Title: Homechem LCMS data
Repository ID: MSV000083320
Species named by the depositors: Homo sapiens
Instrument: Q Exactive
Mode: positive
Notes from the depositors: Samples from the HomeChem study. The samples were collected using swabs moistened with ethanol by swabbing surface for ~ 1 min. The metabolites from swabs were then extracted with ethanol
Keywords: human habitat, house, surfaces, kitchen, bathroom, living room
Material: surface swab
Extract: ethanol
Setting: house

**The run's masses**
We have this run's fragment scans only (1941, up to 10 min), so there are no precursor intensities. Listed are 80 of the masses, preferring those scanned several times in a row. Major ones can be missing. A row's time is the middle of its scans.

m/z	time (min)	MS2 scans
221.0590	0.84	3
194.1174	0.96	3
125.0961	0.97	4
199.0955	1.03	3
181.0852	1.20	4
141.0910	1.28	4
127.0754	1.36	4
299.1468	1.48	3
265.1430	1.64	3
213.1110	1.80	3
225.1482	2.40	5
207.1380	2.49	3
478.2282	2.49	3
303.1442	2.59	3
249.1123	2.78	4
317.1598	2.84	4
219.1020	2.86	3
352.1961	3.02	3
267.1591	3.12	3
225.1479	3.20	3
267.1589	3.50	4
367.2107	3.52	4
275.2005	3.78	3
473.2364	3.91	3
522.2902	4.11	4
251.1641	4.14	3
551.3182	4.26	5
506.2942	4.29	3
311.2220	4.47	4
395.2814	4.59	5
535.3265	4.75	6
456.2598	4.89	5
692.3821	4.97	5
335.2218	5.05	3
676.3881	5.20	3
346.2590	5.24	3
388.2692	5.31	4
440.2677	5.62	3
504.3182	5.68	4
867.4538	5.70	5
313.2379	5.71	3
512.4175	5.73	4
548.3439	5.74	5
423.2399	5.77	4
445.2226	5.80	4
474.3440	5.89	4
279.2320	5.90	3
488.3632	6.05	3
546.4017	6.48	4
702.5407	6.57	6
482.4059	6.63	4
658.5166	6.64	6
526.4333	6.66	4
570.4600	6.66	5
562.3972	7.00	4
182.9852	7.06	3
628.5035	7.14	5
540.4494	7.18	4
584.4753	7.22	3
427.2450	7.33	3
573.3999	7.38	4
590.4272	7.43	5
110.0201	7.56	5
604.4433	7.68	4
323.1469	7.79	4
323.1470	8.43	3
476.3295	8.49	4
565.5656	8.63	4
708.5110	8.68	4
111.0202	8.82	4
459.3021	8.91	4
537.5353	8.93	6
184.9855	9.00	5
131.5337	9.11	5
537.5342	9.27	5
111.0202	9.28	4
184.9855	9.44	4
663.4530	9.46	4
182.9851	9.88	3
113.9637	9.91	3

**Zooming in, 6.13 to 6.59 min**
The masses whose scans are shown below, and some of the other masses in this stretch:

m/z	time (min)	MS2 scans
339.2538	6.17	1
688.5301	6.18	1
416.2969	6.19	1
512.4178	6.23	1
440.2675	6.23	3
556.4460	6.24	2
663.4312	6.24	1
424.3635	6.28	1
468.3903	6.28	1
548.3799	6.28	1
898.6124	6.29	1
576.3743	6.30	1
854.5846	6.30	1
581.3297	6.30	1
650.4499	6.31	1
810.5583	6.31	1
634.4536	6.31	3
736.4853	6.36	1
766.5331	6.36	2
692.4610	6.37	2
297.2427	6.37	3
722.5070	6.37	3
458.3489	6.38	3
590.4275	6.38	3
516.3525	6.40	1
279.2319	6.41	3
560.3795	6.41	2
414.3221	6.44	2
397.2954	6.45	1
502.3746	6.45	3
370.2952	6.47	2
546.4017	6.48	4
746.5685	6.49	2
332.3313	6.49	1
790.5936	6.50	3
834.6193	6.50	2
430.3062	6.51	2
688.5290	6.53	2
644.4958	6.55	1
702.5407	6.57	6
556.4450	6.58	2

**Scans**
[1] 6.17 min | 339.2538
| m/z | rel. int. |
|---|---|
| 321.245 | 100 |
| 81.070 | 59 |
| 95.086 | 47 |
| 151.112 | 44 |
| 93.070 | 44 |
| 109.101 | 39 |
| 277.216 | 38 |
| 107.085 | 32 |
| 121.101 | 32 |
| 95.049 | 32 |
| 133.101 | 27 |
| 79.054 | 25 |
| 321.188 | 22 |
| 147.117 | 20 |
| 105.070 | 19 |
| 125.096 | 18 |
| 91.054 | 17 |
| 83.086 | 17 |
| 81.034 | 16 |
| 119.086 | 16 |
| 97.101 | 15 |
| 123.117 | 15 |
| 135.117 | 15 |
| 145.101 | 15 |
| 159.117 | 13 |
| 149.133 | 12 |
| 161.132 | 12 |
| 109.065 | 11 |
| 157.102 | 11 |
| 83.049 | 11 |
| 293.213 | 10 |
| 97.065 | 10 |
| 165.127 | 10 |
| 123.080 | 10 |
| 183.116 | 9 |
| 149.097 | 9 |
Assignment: C20H35O4+; most likely C20H34O4 as [M+H]+. No structure assigned. Estimated probability 0.90.
Peak formulas, by exact mass:
- m/z 79.054 C6H7+
- m/z 81.034 C5H5O+
- m/z 81.070 C6H9+
- m/z 83.049 C5H7O+
- m/z 83.086 C6H11+
- m/z 91.054 C7H7+
- m/z 93.070 C7H9+
- m/z 95.049 C6H7O+
- m/z 95.086 C7H11+
- m/z 97.065 C6H9O+
- m/z 97.101 C7H13+
- m/z 105.070 C8H9+
- m/z 107.085 C8H11+
- m/z 109.065 C7H9O+
- m/z 109.101 C8H13+
- m/z 119.086 C9H11+
- m/z 123.117 C9H15+
- m/z 133.101 C10H13+
- m/z 135.117 C10H15+
- m/z 145.101 C11H13+
- m/z 147.117 C11H15+
- m/z 149.097 C10H13O+
- m/z 149.133 C11H17+
- m/z 151.112 C10H15O+
- m/z 157.102 C12H13+
- m/z 159.117 C12H15+
- m/z 161.132 C12H17+
- m/z 165.127 C11H17O+
- m/z 183.116 C14H15+
- m/z 277.216 C18H29O2+

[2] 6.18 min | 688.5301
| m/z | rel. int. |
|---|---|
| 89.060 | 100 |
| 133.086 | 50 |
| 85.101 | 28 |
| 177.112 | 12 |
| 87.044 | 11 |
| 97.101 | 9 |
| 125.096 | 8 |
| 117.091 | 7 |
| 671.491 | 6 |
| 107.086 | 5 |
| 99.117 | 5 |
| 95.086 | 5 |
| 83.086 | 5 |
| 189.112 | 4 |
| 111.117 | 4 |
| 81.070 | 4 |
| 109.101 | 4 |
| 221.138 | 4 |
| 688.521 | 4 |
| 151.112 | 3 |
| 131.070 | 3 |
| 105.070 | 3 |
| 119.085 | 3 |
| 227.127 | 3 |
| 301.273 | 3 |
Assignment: Small ions: 133.086 C6H13O3+, 117.091 C6H13O2+, 107.086 C8H11+, 99.117 C7H15+, 97.101 C7H13+, 89.060 C4H9O2+, 87.044 C4H7O2+, 85.101 C6H13+. Formula: undetermined. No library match.

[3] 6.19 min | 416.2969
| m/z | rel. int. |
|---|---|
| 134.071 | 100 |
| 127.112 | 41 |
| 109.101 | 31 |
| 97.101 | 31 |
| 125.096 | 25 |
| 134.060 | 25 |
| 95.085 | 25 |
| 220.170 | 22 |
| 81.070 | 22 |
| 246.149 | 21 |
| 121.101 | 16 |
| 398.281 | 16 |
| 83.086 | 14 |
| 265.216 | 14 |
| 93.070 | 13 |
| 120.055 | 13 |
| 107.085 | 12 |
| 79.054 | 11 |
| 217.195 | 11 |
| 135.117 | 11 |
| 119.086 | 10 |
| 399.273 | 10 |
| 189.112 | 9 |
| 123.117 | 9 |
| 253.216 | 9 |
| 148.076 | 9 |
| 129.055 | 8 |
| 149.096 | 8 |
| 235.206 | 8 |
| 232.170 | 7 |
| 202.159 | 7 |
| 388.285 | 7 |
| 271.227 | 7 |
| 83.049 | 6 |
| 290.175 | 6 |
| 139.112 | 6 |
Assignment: Small ions: 149.096 C10H13O+, 139.112 C9H15O+, 135.117 C10H15+, 134.071 C7H8N3+, 129.055 C6H9O3+, 127.112 C8H15O+, 123.117 C9H15+, 120.055 C6H6N3+, 119.086 C9H11+, 109.101 C8H13+, 107.085 C8H11+, 97.101 C7H13+, 95.085 C7H11+, 93.070 C7H9+, 83.086 C6H11+, 83.049 C5H7O+, 81.070 C6H9+, 79.054 C6H7+. Formula candidates: C18H38N7O4+ 0.11. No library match.

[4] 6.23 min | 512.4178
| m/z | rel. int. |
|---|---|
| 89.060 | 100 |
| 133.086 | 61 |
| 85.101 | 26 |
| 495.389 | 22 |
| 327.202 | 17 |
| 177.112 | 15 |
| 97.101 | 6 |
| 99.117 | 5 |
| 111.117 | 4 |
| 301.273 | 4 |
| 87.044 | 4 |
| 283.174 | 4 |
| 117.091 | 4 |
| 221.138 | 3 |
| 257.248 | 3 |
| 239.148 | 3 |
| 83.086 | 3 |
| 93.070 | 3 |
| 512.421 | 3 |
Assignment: Tentatively Dodecylheptaglycol, CCCCCCCCCCCCOCCOCCOCCOCCOCCOCCOCCO or a related isomer (C26H54O8, [M+NH4]+). Estimated probability 0.70. Likely class: Organooxygen compounds.
Peak formulas, by exact mass:
- m/z 85.101 C6H13+
- m/z 87.044 C4H7O2+
- m/z 89.060 C4H9O2+
- m/z 97.101 C7H13+
- m/z 99.117 C7H15+
- m/z 111.117 C8H15+
- m/z 133.086 C6H13O3+
- m/z 177.112 C8H17O4+
- m/z 327.202 C14H31O8+
- m/z 495.389 C26H55O8+
- m/z 512.421 C26H58NO8+ (precursor)

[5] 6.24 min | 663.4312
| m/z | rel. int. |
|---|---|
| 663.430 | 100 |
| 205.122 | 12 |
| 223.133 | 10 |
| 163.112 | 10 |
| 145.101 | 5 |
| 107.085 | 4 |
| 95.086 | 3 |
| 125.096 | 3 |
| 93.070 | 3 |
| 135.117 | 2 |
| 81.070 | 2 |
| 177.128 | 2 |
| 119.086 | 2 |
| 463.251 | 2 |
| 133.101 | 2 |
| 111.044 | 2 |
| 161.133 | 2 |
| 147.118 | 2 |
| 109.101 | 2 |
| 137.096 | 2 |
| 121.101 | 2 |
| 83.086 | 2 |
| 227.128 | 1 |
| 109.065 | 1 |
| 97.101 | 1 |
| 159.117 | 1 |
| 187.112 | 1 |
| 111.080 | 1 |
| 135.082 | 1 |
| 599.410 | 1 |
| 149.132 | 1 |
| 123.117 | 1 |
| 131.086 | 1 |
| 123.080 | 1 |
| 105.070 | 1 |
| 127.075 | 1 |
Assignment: Best ion formula, uncertain: C32H64NaO12+. Another ion of the same compound would help confirm this. Estimated probability 0.58.
Peak formulas, by exact mass:
- m/z 81.070 C6H9+
- m/z 83.086 C6H11+
- m/z 93.070 C7H9+
- m/z 95.086 C7H11+
- m/z 97.101 C7H13+
- m/z 105.070 C8H9+
- m/z 107.085 C8H11+
- m/z 109.065 C7H9O+
- m/z 109.101 C8H13+
- m/z 111.044 C6H7O2+
- m/z 111.080 C7H11O+
- m/z 119.086 C9H11+
- m/z 123.117 C9H15+
- m/z 127.075 C7H11O2+
- m/z 131.086 C10H11+
- m/z 133.101 C10H13+
- m/z 135.117 C10H15+
- m/z 137.096 C9H13O+
- m/z 145.101 C11H13+
- m/z 147.118 C11H15+
- m/z 149.132 C11H17+
- m/z 159.117 C12H15+
- m/z 161.133 C12H17+
- m/z 163.112 C11H15O+
- m/z 177.128 C12H17O+
- m/z 187.112 C13H15O+
- m/z 205.122 C13H17O2+
- m/z 223.133 C13H19O3+
- m/z 227.128 C12H19O4+
- m/z 463.251 C20H40NaO10+
- m/z 663.430 C32H64NaO12+ (precursor)

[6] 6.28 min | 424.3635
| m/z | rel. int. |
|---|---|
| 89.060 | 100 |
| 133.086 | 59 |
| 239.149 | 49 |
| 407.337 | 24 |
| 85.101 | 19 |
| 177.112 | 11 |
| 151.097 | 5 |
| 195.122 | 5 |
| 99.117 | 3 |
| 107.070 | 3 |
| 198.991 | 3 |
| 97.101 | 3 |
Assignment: Likely Laureth-5, CCCCCCCCCCCCOCCOCCOCCOCCOCCO or a close isomer (C22H46O6, [M+NH4]+). Estimated probability 0.81. Likely class: Organooxygen compounds.
Peak formulas, by exact mass:
- m/z 85.101 C6H13+
- m/z 151.097 C6H15O4+
- m/z 195.122 C8H19O5+
- m/z 239.149 C10H23O6+
- m/z 407.337 C22H47O6+

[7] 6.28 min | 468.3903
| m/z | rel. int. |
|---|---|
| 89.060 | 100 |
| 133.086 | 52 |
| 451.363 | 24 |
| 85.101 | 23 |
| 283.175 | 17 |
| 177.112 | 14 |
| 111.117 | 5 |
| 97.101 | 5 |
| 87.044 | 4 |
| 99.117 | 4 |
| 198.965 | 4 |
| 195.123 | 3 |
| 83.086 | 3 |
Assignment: C24H54NO7+; most likely C24H50O7 as [M+NH4]+. No structure assigned. Estimated probability 0.81.
Candidates for C24H50O7 [M+NH4]+, with the chance of each:
- Hexaethylene glycol monododecyl ether, CCCCCCCCCCCCOCCOCCOCCOCCOCCOCCO: 0.38
- CCCCCCCCCCC(C)OCCOCCOCCOCCOCCOCCO (in silico): 0.05
- not listed: 0.57
Peak formulas, by exact mass:
- m/z 85.101 C6H13+
- m/z 87.044 C4H7O2+
- m/z 97.101 C7H13+
- m/z 111.117 C8H15+
- m/z 283.175 C12H27O7+
- m/z 451.363 C24H51O7+

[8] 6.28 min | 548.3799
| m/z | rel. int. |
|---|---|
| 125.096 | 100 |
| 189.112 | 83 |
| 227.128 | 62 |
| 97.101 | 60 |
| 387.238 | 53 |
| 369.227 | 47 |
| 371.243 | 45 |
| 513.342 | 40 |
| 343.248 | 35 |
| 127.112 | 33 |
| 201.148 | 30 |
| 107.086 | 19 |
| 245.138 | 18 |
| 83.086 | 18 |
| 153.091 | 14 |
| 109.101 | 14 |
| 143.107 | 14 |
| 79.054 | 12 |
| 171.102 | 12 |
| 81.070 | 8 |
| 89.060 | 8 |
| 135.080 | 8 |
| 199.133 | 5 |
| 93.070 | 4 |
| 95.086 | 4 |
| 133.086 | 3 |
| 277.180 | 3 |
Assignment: Best ion formula, uncertain: C28H54NO9+.
Peak formulas, by exact mass:
- m/z 79.054 C6H7+
- m/z 81.070 C6H9+
- m/z 83.086 C6H11+
- m/z 89.060 C4H9O2+
- m/z 93.070 C7H9+
- m/z 95.086 C7H11+
- m/z 97.101 C7H13+
- m/z 107.086 C8H11+
- m/z 109.101 C8H13+
- m/z 127.112 C8H15O+
- m/z 143.107 C8H15O2+
- m/z 153.091 C9H13O2+
- m/z 171.102 C9H15O3+
- m/z 189.112 C9H17O4+
- m/z 199.133 C11H19O3+
- m/z 201.148 C11H21O3+
- m/z 227.128 C12H19O4+
- m/z 245.138 C12H21O5+
- m/z 343.248 C19H35O5+
- m/z 371.243 C20H35O6+
- m/z 387.238 C20H35O7+
- m/z 513.342 C28H49O8+

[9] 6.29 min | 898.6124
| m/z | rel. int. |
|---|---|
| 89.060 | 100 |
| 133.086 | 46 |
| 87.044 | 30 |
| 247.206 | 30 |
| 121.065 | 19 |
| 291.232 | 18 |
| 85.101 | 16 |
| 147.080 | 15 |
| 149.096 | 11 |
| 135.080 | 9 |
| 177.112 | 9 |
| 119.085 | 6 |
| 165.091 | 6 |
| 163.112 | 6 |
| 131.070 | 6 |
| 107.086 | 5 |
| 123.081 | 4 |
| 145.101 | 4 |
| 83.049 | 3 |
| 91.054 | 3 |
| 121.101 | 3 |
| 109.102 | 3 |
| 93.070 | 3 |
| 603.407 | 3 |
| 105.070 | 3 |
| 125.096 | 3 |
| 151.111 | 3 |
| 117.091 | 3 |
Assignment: Tentatively CCCCCCCCCc1ccc(OCCOCCOCCOCCOCCOCCOCCOCCOCCOCCOCCOCCOCCOCCOCCO)cc1 or a related isomer (C45H84O16, [M+NH4]+). Estimated probability 0.52.
Candidates for C45H84O16 [M+NH4]+, with the chance of each:
- CCCCCCCCCc1ccc(OCCOCCOCCOCCOCCOCCOCCOCCOCCOCCOCCOCCOCCOCCOCCO)cc1: 0.39
- CCC(C)CCC(CC)c1ccc(OCCOCCOCCOCCOCCOCCOCCOCCOCCOCCOCCOCCOCCOCCOCCO)cc1: 0.04
- not listed: 0.57
Peak formulas, by exact mass:
- m/z 85.101 C6H13+
- m/z 87.044 C4H7O2+
- m/z 89.060 C4H9O2+
- m/z 107.086 C8H11+
- m/z 119.085 C9H11+
- m/z 121.065 C8H9O+
- m/z 131.070 C6H11O3+
- m/z 133.086 C6H13O3+
- m/z 145.101 C11H13+
- m/z 147.080 C10H11O+
- m/z 149.096 C10H13O+
- m/z 163.112 C11H15O+
- m/z 165.091 C10H13O2+
- m/z 177.112 C8H17O4+
- m/z 247.206 C17H27O+
- m/z 291.232 C19H31O2+

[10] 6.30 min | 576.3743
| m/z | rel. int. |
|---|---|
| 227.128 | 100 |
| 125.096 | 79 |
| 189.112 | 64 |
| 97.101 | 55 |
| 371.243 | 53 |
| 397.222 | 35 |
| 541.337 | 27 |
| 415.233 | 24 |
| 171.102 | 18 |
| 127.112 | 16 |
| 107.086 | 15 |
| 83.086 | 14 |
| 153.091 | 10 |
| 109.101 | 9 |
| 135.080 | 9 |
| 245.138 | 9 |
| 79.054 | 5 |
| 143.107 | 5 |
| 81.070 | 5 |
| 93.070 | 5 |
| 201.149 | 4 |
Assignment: Best ion formula, uncertain: C29H54NO10+.
Peak formulas, by exact mass:
- m/z 79.054 C6H7+
- m/z 81.070 C6H9+
- m/z 83.086 C6H11+
- m/z 93.070 C7H9+
- m/z 97.101 C7H13+
- m/z 107.086 C8H11+
- m/z 109.101 C8H13+
- m/z 127.112 C8H15O+
- m/z 143.107 C8H15O2+
- m/z 153.091 C9H13O2+
- m/z 171.102 C9H15O3+
- m/z 189.112 C9H17O4+
- m/z 201.149 C11H21O3+
- m/z 227.128 C12H19O4+
- m/z 245.138 C12H21O5+
- m/z 371.243 C20H35O6+
- m/z 415.233 C21H35O8+
- m/z 541.337 C29H49O9+

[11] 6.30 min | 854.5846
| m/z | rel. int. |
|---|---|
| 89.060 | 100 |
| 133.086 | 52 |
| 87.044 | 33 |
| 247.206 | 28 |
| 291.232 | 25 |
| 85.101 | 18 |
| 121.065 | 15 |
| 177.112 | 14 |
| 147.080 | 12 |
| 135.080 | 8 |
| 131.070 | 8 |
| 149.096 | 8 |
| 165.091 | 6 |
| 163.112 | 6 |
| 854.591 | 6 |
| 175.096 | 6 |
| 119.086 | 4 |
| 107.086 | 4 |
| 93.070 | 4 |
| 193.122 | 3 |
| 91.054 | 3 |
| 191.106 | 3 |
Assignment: Tentatively CCCCCCCCCc1ccc(OCCOCCOCCOCCOCCOCCOCCOCCOCCOCCOCCOCCOCCOCCO)cc1 or a related isomer (C43H80O15, [M+NH4]+). Estimated probability 0.52.
Candidates for C43H80O15 [M+NH4]+, with the chance of each:
- CCCCCCCCCc1ccc(OCCOCCOCCOCCOCCOCCOCCOCCOCCOCCOCCOCCOCCOCCO)cc1: 0.33
- CCC(C)CCC(CC)c1ccc(OCCOCCOCCOCCOCCOCCOCCOCCOCCOCCOCCOCCOCCOCCO)cc1: 0.06
- CCCCCCC(C)(C)c1ccc(OCCOCCOCCOCCOCCOCCOCCOCCOCCOCCOCCOCCOCCOCCO)cc1: 0.04
- not listed: 0.57
Peak formulas, by exact mass:
- m/z 85.101 C6H13+
- m/z 87.044 C4H7O2+
- m/z 89.060 C4H9O2+
- m/z 119.086 C9H11+
- m/z 121.065 C8H9O+
- m/z 131.070 C6H11O3+
- m/z 133.086 C6H13O3+
- m/z 147.080 C10H11O+
- m/z 149.096 C10H13O+
- m/z 163.112 C11H15O+
- m/z 165.091 C10H13O2+
- m/z 175.096 C8H15O4+
- m/z 177.112 C8H17O4+
- m/z 247.206 C17H27O+
- m/z 291.232 C19H31O2+
- m/z 854.591 C43H84NO15+ (precursor)

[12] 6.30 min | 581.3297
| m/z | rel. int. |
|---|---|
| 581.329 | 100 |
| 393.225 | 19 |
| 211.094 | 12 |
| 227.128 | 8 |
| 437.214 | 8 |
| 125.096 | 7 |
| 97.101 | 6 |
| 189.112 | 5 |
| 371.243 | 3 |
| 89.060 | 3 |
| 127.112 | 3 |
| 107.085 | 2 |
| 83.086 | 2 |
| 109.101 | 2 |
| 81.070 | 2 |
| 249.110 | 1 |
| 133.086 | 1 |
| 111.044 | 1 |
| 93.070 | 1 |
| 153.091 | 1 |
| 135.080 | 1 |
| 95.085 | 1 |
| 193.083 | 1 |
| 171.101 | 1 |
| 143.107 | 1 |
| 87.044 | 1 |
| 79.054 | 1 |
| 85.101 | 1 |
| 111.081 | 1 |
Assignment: Best ion formula, uncertain: C29H50NaO10+.
Peak formulas, by exact mass:
- m/z 81.070 C6H9+
- m/z 83.086 C6H11+
- m/z 89.060 C4H9O2+
- m/z 93.070 C7H9+
- m/z 95.085 C7H11+
- m/z 97.101 C7H13+
- m/z 107.085 C8H11+
- m/z 109.101 C8H13+
- m/z 111.044 C6H7O2+
- m/z 127.112 C8H15O+
- m/z 133.086 C6H13O3+
- m/z 153.091 C9H13O2+
- m/z 171.101 C9H15O3+
- m/z 189.112 C9H17O4+
- m/z 193.083 C9H14NaO3+
- m/z 211.094 C9H16NaO4+
- m/z 227.128 C12H19O4+
- m/z 249.110 C12H18NaO4+
- m/z 371.243 C20H35O6+
- m/z 393.225 C20H34NaO6+
- m/z 437.214 C21H34NaO8+
- m/z 581.329 C29H50NaO10+ (precursor)

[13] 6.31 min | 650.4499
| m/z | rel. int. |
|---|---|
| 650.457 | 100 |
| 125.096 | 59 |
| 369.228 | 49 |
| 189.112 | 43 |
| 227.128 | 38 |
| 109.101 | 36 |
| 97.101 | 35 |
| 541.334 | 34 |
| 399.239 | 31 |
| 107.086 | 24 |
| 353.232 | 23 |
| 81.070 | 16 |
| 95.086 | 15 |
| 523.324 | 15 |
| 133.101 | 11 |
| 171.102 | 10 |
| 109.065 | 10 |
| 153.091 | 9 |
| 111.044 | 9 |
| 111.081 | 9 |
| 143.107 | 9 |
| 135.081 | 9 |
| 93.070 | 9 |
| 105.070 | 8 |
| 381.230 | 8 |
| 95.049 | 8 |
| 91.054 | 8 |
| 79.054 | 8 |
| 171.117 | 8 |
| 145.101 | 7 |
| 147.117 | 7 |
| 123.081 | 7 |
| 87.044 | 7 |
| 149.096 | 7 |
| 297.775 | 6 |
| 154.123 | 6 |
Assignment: Small ions: 171.117 C13H15+, 154.123 C9H16NO+, 149.096 C10H13O+, 147.117 C11H15+, 145.101 C11H13+, 143.107 C8H15O2+, 133.101 C10H13+, 111.081 C7H11O+, 111.044 C6H7O2+, 109.101 C8H13+, 109.065 C7H9O+, 107.086 C8H11+, 105.070 C8H9+, 97.101 C7H13+, 95.086 C7H11+, 95.049 C6H7O+, 93.070 C7H9+, 91.054 C7H7+, 87.044 C4H7O2+, 81.070 C6H9+, 79.054 C6H7+. Formula: undetermined. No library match.

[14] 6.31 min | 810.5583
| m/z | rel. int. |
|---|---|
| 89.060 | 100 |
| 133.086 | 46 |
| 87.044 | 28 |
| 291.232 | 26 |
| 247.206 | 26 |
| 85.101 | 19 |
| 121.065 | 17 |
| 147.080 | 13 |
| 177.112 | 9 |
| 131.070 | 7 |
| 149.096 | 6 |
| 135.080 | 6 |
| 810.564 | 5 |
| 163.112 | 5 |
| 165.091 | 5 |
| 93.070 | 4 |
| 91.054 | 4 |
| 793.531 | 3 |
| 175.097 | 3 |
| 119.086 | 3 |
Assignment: Tentatively CCCCCCCCCc1ccc(OCCOCCOCCOCCOCCOCCOCCOCCOCCOCCOCCOCCOCCO)cc1 or a related isomer (C41H76O14, [M+NH4]+). Estimated probability 0.52.
Candidates for C41H76O14 [M+NH4]+, with the chance of each:
- CCCCCCCCCc1ccc(OCCOCCOCCOCCOCCOCCOCCOCCOCCOCCOCCOCCOCCO)cc1: 0.23
- CCCCCCC(C)(C)c1ccc(OCCOCCOCCOCCOCCOCCOCCOCCOCCOCCOCCOCCOCCO)cc1: 0.05
- CCC(C)CCC(CC)c1ccc(OCCOCCOCCOCCOCCOCCOCCOCCOCCOCCOCCOCCOCCO)cc1: 0.05
- CCCCCC(C)(CC)c1ccc(OCCOCCOCCOCCOCCOCCOCCOCCOCCOCCOCCOCCOCCO)cc1: 0.03
- not listed: 0.64
Peak formulas, by exact mass:
- m/z 85.101 C6H13+
- m/z 87.044 C4H7O2+
- m/z 89.060 C4H9O2+
- m/z 121.065 C8H9O+
- m/z 131.070 C6H11O3+
- m/z 133.086 C6H13O3+
- m/z 147.080 C10H11O+
- m/z 149.096 C10H13O+
- m/z 163.112 C11H15O+
- m/z 165.091 C10H13O2+
- m/z 177.112 C8H17O4+
- m/z 247.206 C17H27O+
- m/z 291.232 C19H31O2+
- m/z 810.564 C41H80NO14+ (precursor)

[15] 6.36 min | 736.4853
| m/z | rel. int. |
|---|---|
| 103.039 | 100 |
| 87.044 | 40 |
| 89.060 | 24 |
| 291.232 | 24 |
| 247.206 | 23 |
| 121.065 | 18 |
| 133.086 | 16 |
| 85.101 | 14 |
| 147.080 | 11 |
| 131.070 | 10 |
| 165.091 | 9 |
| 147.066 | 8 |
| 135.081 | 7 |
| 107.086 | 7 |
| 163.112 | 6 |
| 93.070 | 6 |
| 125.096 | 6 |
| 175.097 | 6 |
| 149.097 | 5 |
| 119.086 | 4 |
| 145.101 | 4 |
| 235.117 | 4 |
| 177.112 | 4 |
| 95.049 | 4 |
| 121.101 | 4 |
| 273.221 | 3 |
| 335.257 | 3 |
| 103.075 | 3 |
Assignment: C37H70NO13+; most likely C37H66O13 as [M+NH4]+. No structure assigned. Estimated probability 0.96.
Candidates for C37H66O13 [M+NH4]+, with the chance of each:
- CCCCCCCCCc1ccc(OCCOCCOCCOCCOCCOCCOCCOCCOCCOCCOCC(=O)O)cc1: 0.45
- CCC(C)CCC(CC)c1ccc(OCCOCCOCCOCCOCCOCCOCCOCCOCCOCCOCC(=O)O)cc1: 0.07
- not listed: 0.48
Peak formulas, by exact mass:
- m/z 85.101 C6H13+
- m/z 87.044 C4H7O2+
- m/z 89.060 C4H9O2+
- m/z 93.070 C7H9+
- m/z 103.039 C4H7O3+
- m/z 107.086 C8H11+
- m/z 119.086 C9H11+
- m/z 121.065 C8H9O+
- m/z 131.070 C6H11O3+
- m/z 133.086 C6H13O3+
- m/z 145.101 C11H13+
- m/z 147.066 C6H11O4+
- m/z 147.080 C10H11O+
- m/z 149.097 C10H13O+
- m/z 163.112 C11H15O+
- m/z 165.091 C10H13O2+
- m/z 175.097 C8H15O4+
- m/z 247.206 C17H27O+
- m/z 291.232 C19H31O2+

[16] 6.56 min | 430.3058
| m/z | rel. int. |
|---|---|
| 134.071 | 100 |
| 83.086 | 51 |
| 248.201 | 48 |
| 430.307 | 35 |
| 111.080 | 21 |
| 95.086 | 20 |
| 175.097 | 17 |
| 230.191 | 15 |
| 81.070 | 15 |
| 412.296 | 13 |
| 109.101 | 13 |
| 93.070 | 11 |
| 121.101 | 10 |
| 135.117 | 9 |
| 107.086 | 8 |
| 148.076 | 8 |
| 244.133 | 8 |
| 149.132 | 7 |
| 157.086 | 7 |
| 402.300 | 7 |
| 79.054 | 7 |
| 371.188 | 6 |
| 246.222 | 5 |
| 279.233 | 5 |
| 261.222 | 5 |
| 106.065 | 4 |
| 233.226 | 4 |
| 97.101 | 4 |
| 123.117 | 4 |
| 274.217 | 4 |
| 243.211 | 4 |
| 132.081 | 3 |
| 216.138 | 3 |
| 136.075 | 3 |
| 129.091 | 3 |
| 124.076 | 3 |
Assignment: Formula candidates: C25H40N3O3+ 0.84. Top candidate: [M+H]+ of C25H39N3O3. Assuming C25H40N3O3+: assigned ions: 412.296 C25H38N3O2+, 279.233 C18H31O2+, 261.222 C18H29O+, 248.201 C16H26NO+, 246.222 C17H28N+, 244.133 C15H18NO2+, 233.226 C17H29+, 230.191 C16H24N+, 157.086 C8H13O3+, 149.132 C11H17+, 148.076 C9H10NO+, 135.117 C10H15+, 134.071 C7H8N3+, 111.080 C7H11O+, 109.101 C8H13+, 107.086 C8H11+, 106.065 C7H8N+, 97.101 C7H13+, 95.086 C7H11+, 93.070 C7H9+, 83.086 C6H11+, 81.070 C6H9+, 79.054 C6H7+. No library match.

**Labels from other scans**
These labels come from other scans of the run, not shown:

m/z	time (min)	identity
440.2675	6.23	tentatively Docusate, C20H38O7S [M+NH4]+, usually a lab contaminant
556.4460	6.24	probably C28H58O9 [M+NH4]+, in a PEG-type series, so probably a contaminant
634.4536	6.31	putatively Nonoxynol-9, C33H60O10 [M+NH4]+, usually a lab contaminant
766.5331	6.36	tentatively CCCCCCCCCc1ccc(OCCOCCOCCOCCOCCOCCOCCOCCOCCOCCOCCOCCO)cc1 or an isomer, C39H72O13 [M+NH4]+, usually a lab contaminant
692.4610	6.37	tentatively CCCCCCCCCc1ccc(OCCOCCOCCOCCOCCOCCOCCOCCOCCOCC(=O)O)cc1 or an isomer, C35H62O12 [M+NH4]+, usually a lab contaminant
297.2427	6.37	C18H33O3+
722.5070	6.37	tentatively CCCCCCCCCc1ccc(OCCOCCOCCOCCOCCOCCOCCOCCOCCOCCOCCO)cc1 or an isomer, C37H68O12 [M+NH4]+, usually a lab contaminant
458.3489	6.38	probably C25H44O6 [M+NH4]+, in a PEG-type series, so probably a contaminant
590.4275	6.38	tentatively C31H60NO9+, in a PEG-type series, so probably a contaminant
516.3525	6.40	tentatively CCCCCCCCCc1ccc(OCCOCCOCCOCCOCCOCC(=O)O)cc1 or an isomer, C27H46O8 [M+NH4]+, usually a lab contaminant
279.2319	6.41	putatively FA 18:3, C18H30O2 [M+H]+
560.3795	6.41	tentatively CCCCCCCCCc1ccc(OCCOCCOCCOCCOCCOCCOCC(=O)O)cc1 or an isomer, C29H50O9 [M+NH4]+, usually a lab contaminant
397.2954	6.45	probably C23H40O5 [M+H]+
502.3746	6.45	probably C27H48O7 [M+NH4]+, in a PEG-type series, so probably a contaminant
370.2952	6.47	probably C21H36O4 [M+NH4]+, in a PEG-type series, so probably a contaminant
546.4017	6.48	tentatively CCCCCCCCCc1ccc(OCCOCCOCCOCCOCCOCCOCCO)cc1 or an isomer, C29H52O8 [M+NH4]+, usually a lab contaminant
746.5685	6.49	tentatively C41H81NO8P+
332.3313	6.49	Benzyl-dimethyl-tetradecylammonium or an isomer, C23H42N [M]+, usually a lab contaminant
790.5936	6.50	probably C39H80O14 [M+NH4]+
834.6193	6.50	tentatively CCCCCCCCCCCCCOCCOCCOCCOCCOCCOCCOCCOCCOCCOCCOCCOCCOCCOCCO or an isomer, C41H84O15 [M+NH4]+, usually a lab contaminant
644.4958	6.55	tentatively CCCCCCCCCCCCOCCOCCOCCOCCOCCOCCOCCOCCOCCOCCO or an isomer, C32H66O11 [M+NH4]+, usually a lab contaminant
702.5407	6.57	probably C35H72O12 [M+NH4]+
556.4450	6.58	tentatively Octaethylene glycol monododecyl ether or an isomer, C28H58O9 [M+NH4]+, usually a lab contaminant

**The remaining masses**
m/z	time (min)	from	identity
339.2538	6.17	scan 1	probably C20H34O4 [M+H]+
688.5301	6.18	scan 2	not assigned
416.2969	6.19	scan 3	not assigned
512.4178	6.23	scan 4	tentatively Dodecylheptaglycol or an isomer, C26H54O8 [M+NH4]+, usually a lab contaminant
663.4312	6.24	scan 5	tentatively C32H64NaO12+
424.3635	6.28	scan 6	likely Laureth-5 or an isomer, C22H46O6 [M+NH4]+, usually a lab contaminant
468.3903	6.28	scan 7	probably C24H50O7 [M+NH4]+, in a PEG-type series, so probably a contaminant
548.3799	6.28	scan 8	tentatively C28H54NO9+
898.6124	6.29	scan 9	tentatively CCCCCCCCCc1ccc(OCCOCCOCCOCCOCCOCCOCCOCCOCCOCCOCCOCCOCCOCCOCCO)cc1 or an isomer, C45H84O16 [M+NH4]+, usually a lab contaminant
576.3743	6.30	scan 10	tentatively C29H54NO10+
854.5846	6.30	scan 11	tentatively CCCCCCCCCc1ccc(OCCOCCOCCOCCOCCOCCOCCOCCOCCOCCOCCOCCOCCOCCO)cc1 or an isomer, C43H80O15 [M+NH4]+, usually a lab contaminant
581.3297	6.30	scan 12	tentatively C29H50NaO10+
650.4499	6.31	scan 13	not assigned
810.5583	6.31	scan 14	tentatively CCCCCCCCCc1ccc(OCCOCCOCCOCCOCCOCCOCCOCCOCCOCCOCCOCCOCCO)cc1 or an isomer, C41H76O14 [M+NH4]+, usually a lab contaminant
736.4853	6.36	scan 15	probably C37H66O13 [M+NH4]+
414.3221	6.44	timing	probably [M+NH4]+ of the molecule that gives 397.2954 (C23H40O5)
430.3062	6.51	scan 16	not assigned
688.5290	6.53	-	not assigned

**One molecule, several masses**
- At 6.45 min, 2 masses probably come from one molecule, C23H40O5: 397.2954 [M+H]+ and 414.3221 [M+NH4]+.